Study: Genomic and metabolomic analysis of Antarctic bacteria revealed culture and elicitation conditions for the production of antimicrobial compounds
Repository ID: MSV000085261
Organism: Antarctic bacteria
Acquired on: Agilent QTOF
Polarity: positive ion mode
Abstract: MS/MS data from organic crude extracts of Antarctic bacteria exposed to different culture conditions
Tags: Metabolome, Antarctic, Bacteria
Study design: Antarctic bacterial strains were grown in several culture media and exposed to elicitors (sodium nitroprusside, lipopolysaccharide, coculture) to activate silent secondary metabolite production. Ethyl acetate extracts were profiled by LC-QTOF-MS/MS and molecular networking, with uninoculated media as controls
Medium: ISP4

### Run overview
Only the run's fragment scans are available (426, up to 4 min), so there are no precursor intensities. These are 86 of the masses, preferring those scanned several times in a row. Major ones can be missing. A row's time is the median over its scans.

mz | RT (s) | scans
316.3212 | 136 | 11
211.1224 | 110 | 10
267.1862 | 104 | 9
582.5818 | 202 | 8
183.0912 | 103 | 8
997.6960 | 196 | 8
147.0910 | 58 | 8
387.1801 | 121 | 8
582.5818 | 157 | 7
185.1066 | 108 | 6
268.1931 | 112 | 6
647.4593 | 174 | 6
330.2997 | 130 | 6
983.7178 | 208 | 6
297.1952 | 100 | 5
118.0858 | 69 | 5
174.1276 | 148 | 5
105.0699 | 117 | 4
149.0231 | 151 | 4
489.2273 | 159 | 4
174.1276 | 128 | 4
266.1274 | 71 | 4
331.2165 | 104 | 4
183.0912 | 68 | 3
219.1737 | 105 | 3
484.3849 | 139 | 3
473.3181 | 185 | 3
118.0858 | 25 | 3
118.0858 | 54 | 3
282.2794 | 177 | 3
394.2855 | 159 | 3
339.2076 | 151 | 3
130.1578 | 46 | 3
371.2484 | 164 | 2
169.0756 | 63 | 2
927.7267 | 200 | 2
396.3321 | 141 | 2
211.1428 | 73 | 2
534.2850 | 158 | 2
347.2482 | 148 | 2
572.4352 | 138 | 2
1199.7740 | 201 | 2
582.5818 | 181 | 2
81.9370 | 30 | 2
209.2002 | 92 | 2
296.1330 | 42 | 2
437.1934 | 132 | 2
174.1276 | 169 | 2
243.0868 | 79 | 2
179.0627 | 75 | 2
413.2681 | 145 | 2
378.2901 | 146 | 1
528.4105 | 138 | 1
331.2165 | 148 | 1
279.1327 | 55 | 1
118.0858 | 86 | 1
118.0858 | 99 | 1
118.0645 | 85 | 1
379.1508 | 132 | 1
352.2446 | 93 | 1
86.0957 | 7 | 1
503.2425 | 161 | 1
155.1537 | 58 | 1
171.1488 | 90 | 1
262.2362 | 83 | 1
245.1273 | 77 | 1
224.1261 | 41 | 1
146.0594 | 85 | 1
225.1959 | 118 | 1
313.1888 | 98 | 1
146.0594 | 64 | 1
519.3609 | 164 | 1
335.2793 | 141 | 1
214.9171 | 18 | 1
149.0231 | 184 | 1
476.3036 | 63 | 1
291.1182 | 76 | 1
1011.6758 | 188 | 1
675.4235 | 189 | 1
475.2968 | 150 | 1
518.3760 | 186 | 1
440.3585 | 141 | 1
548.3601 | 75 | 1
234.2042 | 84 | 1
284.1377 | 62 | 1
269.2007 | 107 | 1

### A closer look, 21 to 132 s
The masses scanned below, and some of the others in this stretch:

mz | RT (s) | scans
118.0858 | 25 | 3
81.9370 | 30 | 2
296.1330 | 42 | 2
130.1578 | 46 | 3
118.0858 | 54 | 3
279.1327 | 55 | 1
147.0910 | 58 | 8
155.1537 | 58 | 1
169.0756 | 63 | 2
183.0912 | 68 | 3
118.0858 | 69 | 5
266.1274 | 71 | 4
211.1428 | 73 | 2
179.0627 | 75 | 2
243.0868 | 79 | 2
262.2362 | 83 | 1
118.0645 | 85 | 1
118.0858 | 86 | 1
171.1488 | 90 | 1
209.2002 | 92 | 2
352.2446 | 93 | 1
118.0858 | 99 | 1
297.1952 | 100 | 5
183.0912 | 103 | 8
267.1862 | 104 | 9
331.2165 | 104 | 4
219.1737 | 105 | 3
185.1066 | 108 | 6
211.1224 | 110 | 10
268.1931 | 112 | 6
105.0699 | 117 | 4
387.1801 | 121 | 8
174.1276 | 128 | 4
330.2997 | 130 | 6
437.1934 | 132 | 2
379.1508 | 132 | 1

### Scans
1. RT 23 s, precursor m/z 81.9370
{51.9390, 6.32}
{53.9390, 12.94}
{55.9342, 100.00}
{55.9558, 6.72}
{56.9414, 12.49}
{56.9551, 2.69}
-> Likely inorganic or metal-containing ion.

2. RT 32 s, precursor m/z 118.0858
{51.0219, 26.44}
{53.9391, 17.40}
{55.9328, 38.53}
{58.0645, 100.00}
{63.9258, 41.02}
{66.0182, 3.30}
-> The ion is C5H12NO2+. A better scan would help confirm this.
Annotated peaks:
  58.0645 = C3H8N+ (loss of C2H4O2)
  51.0219 = C4H3+

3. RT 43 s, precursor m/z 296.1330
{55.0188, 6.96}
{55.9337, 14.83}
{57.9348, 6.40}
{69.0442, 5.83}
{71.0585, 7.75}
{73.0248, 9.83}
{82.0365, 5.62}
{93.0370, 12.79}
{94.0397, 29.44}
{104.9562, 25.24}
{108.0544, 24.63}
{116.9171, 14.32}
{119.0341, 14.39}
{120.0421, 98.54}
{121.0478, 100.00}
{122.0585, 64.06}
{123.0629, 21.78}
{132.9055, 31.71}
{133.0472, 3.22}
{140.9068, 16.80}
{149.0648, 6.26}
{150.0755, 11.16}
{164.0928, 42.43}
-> [M+H]+ of C12H17N5O4; probably N6,N6-Dimethyladenosine, CN(C)c1ncnc2c1ncn2C1OC(CO)C(O)C1O or a near isomer. Likely class: Purine nucleosides.
Annotated peaks:
  164.0928 = C7H10N5+
  108.0544 = C5H6N3+
  94.0397 = C4H4N3+
  69.0442 = C3H5N2+
  55.0188 = C3H3O+
Chance of each structure for C12H17N5O4 [M+H]+:
  33% N6,N6-Dimethyladenosine, CN(C)c1ncnc2c1ncn2C1OC(CO)C(O)C1O
  4% N(6),2'-O-dimethyladenosine, CNc1ncnc2c1ncn2C1OC(CO)C(O)C1OC
  63% none of these

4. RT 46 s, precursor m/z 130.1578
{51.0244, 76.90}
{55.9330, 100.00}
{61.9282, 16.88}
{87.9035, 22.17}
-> Ion formula probably C8H20N+. A better scan would help confirm this. Much of the strong signal is not assigned to this ion.

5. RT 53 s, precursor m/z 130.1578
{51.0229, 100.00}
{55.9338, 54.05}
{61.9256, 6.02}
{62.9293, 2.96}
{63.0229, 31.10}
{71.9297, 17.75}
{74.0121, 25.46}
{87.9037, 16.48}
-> The ion is C8H20N+. A better scan would help confirm this.

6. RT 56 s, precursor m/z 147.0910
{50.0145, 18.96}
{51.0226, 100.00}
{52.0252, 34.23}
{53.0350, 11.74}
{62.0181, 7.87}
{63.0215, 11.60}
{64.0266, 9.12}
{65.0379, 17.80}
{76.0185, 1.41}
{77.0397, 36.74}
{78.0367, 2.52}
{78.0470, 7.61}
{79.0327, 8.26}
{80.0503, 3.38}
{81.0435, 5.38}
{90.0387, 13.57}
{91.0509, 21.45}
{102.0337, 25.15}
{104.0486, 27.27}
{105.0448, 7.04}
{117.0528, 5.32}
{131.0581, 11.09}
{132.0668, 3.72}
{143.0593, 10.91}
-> [M+H]+ of C9H10N2, probably Dimethylbenzimidazole, Cc1cc2nc[nH]c2cc1C.
Annotated peaks:
  105.0448 = C6H5N2+ (loss of C3H6)
  104.0486 = C7H6N+ (loss of C2H5N)
  102.0337 = C7H4N+ (loss of C2H7N)
  81.0435 = C4H5N2+ (loss of C5H6)
  77.0397 = C6H5+ phenyl
  65.0379 = C5H5+ (loss of C4H6N2)
  63.0215 = C5H3+ (loss of C4H8N2)
  51.0226 = C4H3+ (loss of C5H8N2)
Chance of each structure for C9H10N2 [M+H]+:
  70% Dimethylbenzimidazole, Cc1cc2nc[nH]c2cc1C
  30% none of these

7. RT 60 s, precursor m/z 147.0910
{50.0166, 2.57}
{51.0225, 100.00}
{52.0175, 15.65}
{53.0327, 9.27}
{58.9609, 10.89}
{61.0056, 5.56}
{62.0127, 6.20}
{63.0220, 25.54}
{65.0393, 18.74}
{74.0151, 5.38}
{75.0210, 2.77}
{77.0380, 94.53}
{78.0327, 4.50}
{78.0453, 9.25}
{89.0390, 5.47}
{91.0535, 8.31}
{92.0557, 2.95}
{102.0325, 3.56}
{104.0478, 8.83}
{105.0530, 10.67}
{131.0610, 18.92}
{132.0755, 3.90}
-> [M+H]+ of C9H10N2, probably Dimethylbenzimidazole, Cc1cc2nc[nH]c2cc1C.
Annotated peaks:
  131.0610 = C8H7N2+ (loss of CH4)
  104.0478 = C7H6N+ (loss of C2H5N)
  91.0535 = C7H7+ (loss of C2H4N2)
  89.0390 = C7H5+ (loss of C2H6N2)
  78.0327 = C5H4N+ (loss of C4H7N)
  77.0380 = C6H5+ phenyl
  65.0393 = C5H5+ (loss of C4H6N2)
  63.0220 = C5H3+ (loss of C4H8N2)
  52.0175 = C3H2N+ (loss of C6H9N)
  51.0225 = C4H3+ (loss of C5H8N2)
Chance of each structure for C9H10N2 [M+H]+:
  70% Dimethylbenzimidazole, Cc1cc2nc[nH]c2cc1C
  30% none of these

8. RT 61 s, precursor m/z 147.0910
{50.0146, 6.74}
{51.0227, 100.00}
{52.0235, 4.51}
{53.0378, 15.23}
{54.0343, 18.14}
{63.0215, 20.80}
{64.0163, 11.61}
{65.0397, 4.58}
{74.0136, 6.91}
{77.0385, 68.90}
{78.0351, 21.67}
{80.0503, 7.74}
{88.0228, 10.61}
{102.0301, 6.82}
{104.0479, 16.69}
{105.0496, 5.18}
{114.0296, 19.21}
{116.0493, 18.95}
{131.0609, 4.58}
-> Tentatively Dimethylbenzimidazole, Cc1cc2nc[nH]c2cc1C (C9H10N2, [M+H]+).
Annotated peaks:
  131.0609 = C8H7N2+ (loss of CH4)
  116.0493 = C8H6N+ (loss of CH5N)
  104.0479 = C7H6N+ (loss of C2H5N)
  80.0503 = C5H6N+ (loss of C4H5N)
  78.0351 = C5H4N+ (loss of C4H7N)
  77.0385 = C6H5+ (loss of C3H6N2)
  65.0397 = C5H5+ (loss of C4H6N2)
  64.0163 = C4H2N+ (loss of C5H9N)
  63.0215 = C5H3+ (loss of C4H8N2)
  54.0343 = C3H4N+ (loss of C6H7N)
  53.0378 = C4H5+ (loss of C5H6N2)
  51.0227 = C4H3+ (loss of C5H8N2)
Chance of each structure for C9H10N2 [M+H]+:
  70% Dimethylbenzimidazole, Cc1cc2nc[nH]c2cc1C
  30% none of these

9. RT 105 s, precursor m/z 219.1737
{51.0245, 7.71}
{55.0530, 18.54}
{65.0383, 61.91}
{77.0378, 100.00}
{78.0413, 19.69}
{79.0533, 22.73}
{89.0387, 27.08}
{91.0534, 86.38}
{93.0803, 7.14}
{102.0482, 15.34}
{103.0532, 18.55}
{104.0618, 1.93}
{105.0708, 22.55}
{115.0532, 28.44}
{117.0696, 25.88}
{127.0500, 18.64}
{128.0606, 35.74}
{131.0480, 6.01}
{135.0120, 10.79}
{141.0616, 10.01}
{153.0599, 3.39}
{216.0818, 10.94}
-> The ion is C15H23O+.
Annotated peaks:
  117.0696 = C9H9+
  115.0532 = C9H7+
  105.0708 = C8H9+
  103.0532 = C8H7+
  91.0534 = C7H7+
  89.0387 = C7H5+
  79.0533 = C6H7+
  77.0378 = C6H5+
  65.0383 = C5H5+
  55.0530 = C4H7+

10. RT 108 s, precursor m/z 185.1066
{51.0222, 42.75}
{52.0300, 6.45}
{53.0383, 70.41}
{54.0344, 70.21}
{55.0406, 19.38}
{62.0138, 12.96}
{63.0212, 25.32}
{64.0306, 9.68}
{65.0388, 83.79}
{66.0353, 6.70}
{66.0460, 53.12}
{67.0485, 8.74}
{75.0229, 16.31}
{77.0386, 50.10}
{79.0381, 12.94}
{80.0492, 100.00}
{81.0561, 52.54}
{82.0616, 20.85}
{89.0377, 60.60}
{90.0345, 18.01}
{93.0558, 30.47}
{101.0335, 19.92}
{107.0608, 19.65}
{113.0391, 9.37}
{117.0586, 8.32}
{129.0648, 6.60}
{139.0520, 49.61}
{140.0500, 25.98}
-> Ion C12H13N2+, likely [M+H]+ of C12H12N2; structure open.
Annotated peaks:
  140.0500 = C10H6N+ (loss of C2H7N)
  113.0391 = C9H5+ (loss of C3H8N2)
  107.0608 = C6H7N2+ (loss of C6H6)
  90.0345 = C6H4N+ (loss of C6H9N)
  89.0377 = C7H5+ (loss of C5H8N2)
  80.0492 = C5H6N+
  77.0386 = C6H5+
  65.0388 = C5H5+
  63.0212 = C5H3+
  54.0344 = C3H4N+
  53.0383 = C4H5+
  51.0222 = C4H3+

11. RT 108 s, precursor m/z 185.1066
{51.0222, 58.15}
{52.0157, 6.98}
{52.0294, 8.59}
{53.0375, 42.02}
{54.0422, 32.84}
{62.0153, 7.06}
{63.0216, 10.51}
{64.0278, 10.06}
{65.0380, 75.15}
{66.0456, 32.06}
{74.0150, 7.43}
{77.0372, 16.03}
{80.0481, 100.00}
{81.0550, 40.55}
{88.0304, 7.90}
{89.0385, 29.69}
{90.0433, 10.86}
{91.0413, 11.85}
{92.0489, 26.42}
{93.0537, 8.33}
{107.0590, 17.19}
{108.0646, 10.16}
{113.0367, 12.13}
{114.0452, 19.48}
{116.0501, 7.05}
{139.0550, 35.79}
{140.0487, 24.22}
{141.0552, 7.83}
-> Ion C12H13N2+, likely [M+H]+ of C12H12N2; structure open.
Annotated peaks:
  140.0487 = C10H6N+ (loss of C2H7N)
  139.0550 = C11H7+ (loss of CH6N2)
  116.0501 = C8H6N+ (loss of C4H7N)
  113.0367 = C9H5+ (loss of C3H8N2)
  107.0590 = C6H7N2+ (loss of C6H6)
  92.0489 = C6H6N+ (loss of C6H7N)
  89.0385 = C7H5+ (loss of C5H8N2)
  80.0481 = C5H6N+
  77.0372 = C6H5+
  65.0380 = C5H5+
  63.0216 = C5H3+
  53.0375 = C4H5+
  51.0222 = C4H3+

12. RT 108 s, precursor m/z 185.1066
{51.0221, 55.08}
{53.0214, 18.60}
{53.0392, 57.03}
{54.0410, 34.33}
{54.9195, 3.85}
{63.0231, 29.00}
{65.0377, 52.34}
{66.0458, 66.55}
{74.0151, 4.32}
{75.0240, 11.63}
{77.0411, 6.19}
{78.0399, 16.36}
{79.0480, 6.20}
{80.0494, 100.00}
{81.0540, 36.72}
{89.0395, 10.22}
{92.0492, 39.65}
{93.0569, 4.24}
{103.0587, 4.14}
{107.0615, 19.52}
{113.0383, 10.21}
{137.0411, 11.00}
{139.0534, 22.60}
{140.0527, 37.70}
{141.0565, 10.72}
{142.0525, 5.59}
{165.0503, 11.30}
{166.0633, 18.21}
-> Ion C12H13N2+, likely [M+H]+ of C12H12N2; structure open.
Annotated peaks:
  139.0534 = C11H7+ (loss of CH6N2)
  113.0383 = C9H5+ (loss of C3H8N2)
  107.0615 = C6H7N2+ (loss of C6H6)
  92.0492 = C6H6N+ (loss of C6H7N)
  89.0395 = C7H5+ (loss of C5H8N2)
  80.0494 = C5H6N+
  65.0377 = C5H5+
  63.0231 = C5H3+
  53.0392 = C4H5+
  51.0221 = C4H3+

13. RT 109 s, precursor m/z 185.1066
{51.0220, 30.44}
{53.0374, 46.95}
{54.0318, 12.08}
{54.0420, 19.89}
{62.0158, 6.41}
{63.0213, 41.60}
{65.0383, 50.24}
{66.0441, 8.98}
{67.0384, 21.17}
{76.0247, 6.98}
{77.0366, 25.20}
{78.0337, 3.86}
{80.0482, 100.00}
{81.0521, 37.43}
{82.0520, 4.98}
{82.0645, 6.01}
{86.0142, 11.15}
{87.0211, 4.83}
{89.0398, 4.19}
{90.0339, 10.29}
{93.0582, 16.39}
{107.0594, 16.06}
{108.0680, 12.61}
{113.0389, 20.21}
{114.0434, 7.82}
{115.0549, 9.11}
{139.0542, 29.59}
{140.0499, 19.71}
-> Ion C12H13N2+, likely [M+H]+ of C12H12N2; structure open.
Annotated peaks:
  140.0499 = C10H6N+ (loss of C2H7N)
  139.0542 = C11H7+ (loss of CH6N2)
  115.0549 = C9H7+ (loss of C3H6N2)
  113.0389 = C9H5+ (loss of C3H8N2)
  107.0594 = C6H7N2+ (loss of C6H6)
  90.0339 = C6H4N+ (loss of C6H9N)
  89.0398 = C7H5+ (loss of C5H8N2)
  82.0645 = C5H8N+
  80.0482 = C5H6N+
  65.0383 = C5H5+
  63.0213 = C5H3+
  53.0374 = C4H5+
  51.0220 = C4H3+

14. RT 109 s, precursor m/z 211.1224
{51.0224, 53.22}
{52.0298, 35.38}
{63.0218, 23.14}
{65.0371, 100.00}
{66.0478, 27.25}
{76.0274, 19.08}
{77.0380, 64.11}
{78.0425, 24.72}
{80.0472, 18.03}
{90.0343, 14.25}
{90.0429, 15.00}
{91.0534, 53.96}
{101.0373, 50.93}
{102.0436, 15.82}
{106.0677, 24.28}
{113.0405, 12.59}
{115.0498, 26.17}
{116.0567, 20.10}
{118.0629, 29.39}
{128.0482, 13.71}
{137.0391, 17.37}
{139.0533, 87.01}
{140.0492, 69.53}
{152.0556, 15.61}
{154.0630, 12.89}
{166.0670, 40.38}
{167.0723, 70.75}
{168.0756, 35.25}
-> Ion C14H15N2+, likely [M+H]+ of C14H14N2; structure open.
Annotated peaks:
  154.0630 = C11H8N+ (loss of C3H7N)
  140.0492 = C10H6N+ (loss of C4H9N)
  139.0533 = C11H7+ (loss of C3H8N2)
  128.0482 = C9H6N+ (loss of C5H9N)
  101.0373 = C8H5+
  91.0534 = C7H7+
  90.0343 = C6H4N+
  77.0380 = C6H5+
  65.0371 = C5H5+
  63.0218 = C5H3+
  51.0224 = C4H3+
Chance of each structure for C14H14N2 [M+H]+:
  7% N,N-diphenylaziridin-1-amine, c1ccc(N(c2ccccc2)N2CC2)cc1
  5% 2-ethenyl-1,1-diphenylhydrazine, C=CNN(c1ccccc1)c1ccccc1
  88% none of these

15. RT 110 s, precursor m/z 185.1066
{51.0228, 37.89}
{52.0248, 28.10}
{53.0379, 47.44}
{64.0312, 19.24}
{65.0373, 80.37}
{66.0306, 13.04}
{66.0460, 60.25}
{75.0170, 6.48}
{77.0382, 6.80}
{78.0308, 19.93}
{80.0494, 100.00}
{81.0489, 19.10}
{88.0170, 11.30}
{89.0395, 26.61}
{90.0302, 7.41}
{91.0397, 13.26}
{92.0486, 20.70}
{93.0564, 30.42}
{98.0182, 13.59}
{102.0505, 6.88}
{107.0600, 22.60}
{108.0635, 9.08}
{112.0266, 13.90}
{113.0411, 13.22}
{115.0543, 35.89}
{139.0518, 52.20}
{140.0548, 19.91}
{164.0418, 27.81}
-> Ion C12H13N2+, likely [M+H]+ of C12H12N2; structure open.
Annotated peaks:
  115.0543 = C9H7+ (loss of C3H6N2)
  107.0600 = C6H7N2+ (loss of C6H6)
  92.0486 = C6H6N+ (loss of C6H7N)
  89.0395 = C7H5+ (loss of C5H8N2)
  80.0494 = C5H6N+
  77.0382 = C6H5+
  65.0373 = C5H5+
  53.0379 = C4H5+
  51.0228 = C4H3+

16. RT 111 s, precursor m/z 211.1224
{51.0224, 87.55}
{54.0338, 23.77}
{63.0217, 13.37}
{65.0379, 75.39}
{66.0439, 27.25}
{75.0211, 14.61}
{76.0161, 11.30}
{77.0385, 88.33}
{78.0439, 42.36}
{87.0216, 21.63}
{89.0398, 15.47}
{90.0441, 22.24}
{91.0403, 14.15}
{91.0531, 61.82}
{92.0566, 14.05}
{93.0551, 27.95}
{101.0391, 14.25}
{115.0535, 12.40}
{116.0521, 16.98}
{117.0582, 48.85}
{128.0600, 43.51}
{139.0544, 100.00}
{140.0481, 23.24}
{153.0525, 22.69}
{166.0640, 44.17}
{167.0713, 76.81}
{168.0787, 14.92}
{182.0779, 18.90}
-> Ion C14H15N2+, likely [M+H]+ of C14H14N2; structure open.
Annotated peaks:
  168.0787 = C12H10N+ (loss of C2H5N)
  166.0640 = C12H8N+ (loss of C2H7N)
  140.0481 = C10H6N+ (loss of C4H9N)
  139.0544 = C11H7+ (loss of C3H8N2)
  115.0535 = C9H7+ (loss of C5H8N2)
  101.0391 = C8H5+
  91.0531 = C7H7+
  89.0398 = C7H5+
  77.0385 = C6H5+
  65.0379 = C5H5+
  63.0217 = C5H3+
  54.0338 = C3H4N+
  51.0224 = C4H3+
Chance of each structure for C14H14N2 [M+H]+:
  7% N,N-diphenylaziridin-1-amine, c1ccc(N(c2ccccc2)N2CC2)cc1
  5% 2-ethenyl-1,1-diphenylhydrazine, C=CNN(c1ccccc1)c1ccccc1
  88% none of these

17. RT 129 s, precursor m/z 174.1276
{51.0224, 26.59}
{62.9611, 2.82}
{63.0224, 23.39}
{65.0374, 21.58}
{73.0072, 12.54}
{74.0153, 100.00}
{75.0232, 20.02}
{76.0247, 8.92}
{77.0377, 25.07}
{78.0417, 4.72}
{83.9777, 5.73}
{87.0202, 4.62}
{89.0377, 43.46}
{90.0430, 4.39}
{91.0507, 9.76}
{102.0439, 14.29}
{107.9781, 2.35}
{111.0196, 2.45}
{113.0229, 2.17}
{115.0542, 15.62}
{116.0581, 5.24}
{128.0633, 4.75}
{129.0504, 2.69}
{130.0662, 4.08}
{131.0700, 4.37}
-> The ion is C12H16N+.
Annotated peaks:
  130.0662 = C9H8N+ (loss of C3H8)
  115.0542 = C9H7+ (loss of C3H9N)
  89.0377 = C7H5+ (loss of C5H11N)
  77.0377 = C6H5+ (loss of C6H11N)
  65.0374 = C5H5+
  63.0224 = C5H3+
  51.0224 = C4H3+

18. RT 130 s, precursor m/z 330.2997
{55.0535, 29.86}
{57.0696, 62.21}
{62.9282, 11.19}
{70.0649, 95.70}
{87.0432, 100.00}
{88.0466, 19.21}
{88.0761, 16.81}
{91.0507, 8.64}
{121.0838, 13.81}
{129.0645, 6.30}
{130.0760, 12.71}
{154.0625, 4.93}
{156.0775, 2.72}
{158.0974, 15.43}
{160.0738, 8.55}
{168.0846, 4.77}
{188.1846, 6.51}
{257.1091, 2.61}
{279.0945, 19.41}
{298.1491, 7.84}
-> The ion is C19H40NO3+.
Annotated peaks:
  88.0761 = C4H10NO+
  87.0432 = C4H7O2+
  70.0649 = C4H8N+
  57.0696 = C4H9+
  55.0535 = C4H7+

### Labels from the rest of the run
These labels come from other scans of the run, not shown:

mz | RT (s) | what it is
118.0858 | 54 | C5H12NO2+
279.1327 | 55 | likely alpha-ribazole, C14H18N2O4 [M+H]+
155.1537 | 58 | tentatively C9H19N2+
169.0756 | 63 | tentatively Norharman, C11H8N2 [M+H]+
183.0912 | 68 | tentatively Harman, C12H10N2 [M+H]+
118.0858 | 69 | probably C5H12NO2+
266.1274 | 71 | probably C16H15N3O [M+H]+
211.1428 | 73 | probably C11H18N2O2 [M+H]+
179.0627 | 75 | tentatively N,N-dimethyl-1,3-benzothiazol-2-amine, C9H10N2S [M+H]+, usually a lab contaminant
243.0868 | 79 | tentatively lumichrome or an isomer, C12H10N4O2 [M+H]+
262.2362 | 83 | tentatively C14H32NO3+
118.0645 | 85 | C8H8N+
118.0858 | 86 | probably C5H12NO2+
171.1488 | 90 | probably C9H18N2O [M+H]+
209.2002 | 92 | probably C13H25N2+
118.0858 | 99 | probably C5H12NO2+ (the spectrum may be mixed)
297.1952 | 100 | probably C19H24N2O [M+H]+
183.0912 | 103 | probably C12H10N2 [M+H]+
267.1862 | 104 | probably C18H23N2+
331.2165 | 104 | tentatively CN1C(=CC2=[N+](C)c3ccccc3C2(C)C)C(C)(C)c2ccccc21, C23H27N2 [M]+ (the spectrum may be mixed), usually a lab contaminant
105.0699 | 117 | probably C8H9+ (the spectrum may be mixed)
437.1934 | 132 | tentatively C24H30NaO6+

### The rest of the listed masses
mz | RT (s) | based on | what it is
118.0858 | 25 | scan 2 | probably C5H12NO2+
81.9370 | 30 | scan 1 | probably an inorganic or metal-containing ion
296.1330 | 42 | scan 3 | likely N6,N6-Dimethyladenosine or an isomer, C12H17N5O4 [M+H]+
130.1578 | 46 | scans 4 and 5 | tentatively C8H20N+ (the spectrum may be mixed)
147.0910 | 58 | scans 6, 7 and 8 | likely Dimethylbenzimidazole, C9H10N2 [M+H]+
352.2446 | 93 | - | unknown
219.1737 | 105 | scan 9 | C15H23O+
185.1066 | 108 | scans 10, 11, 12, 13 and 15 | probably C12H12N2 [M+H]+
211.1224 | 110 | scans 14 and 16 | probably C14H14N2 [M+H]+
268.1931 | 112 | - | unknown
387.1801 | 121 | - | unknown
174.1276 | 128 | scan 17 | C12H16N+
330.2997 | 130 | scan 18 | C19H40NO3+
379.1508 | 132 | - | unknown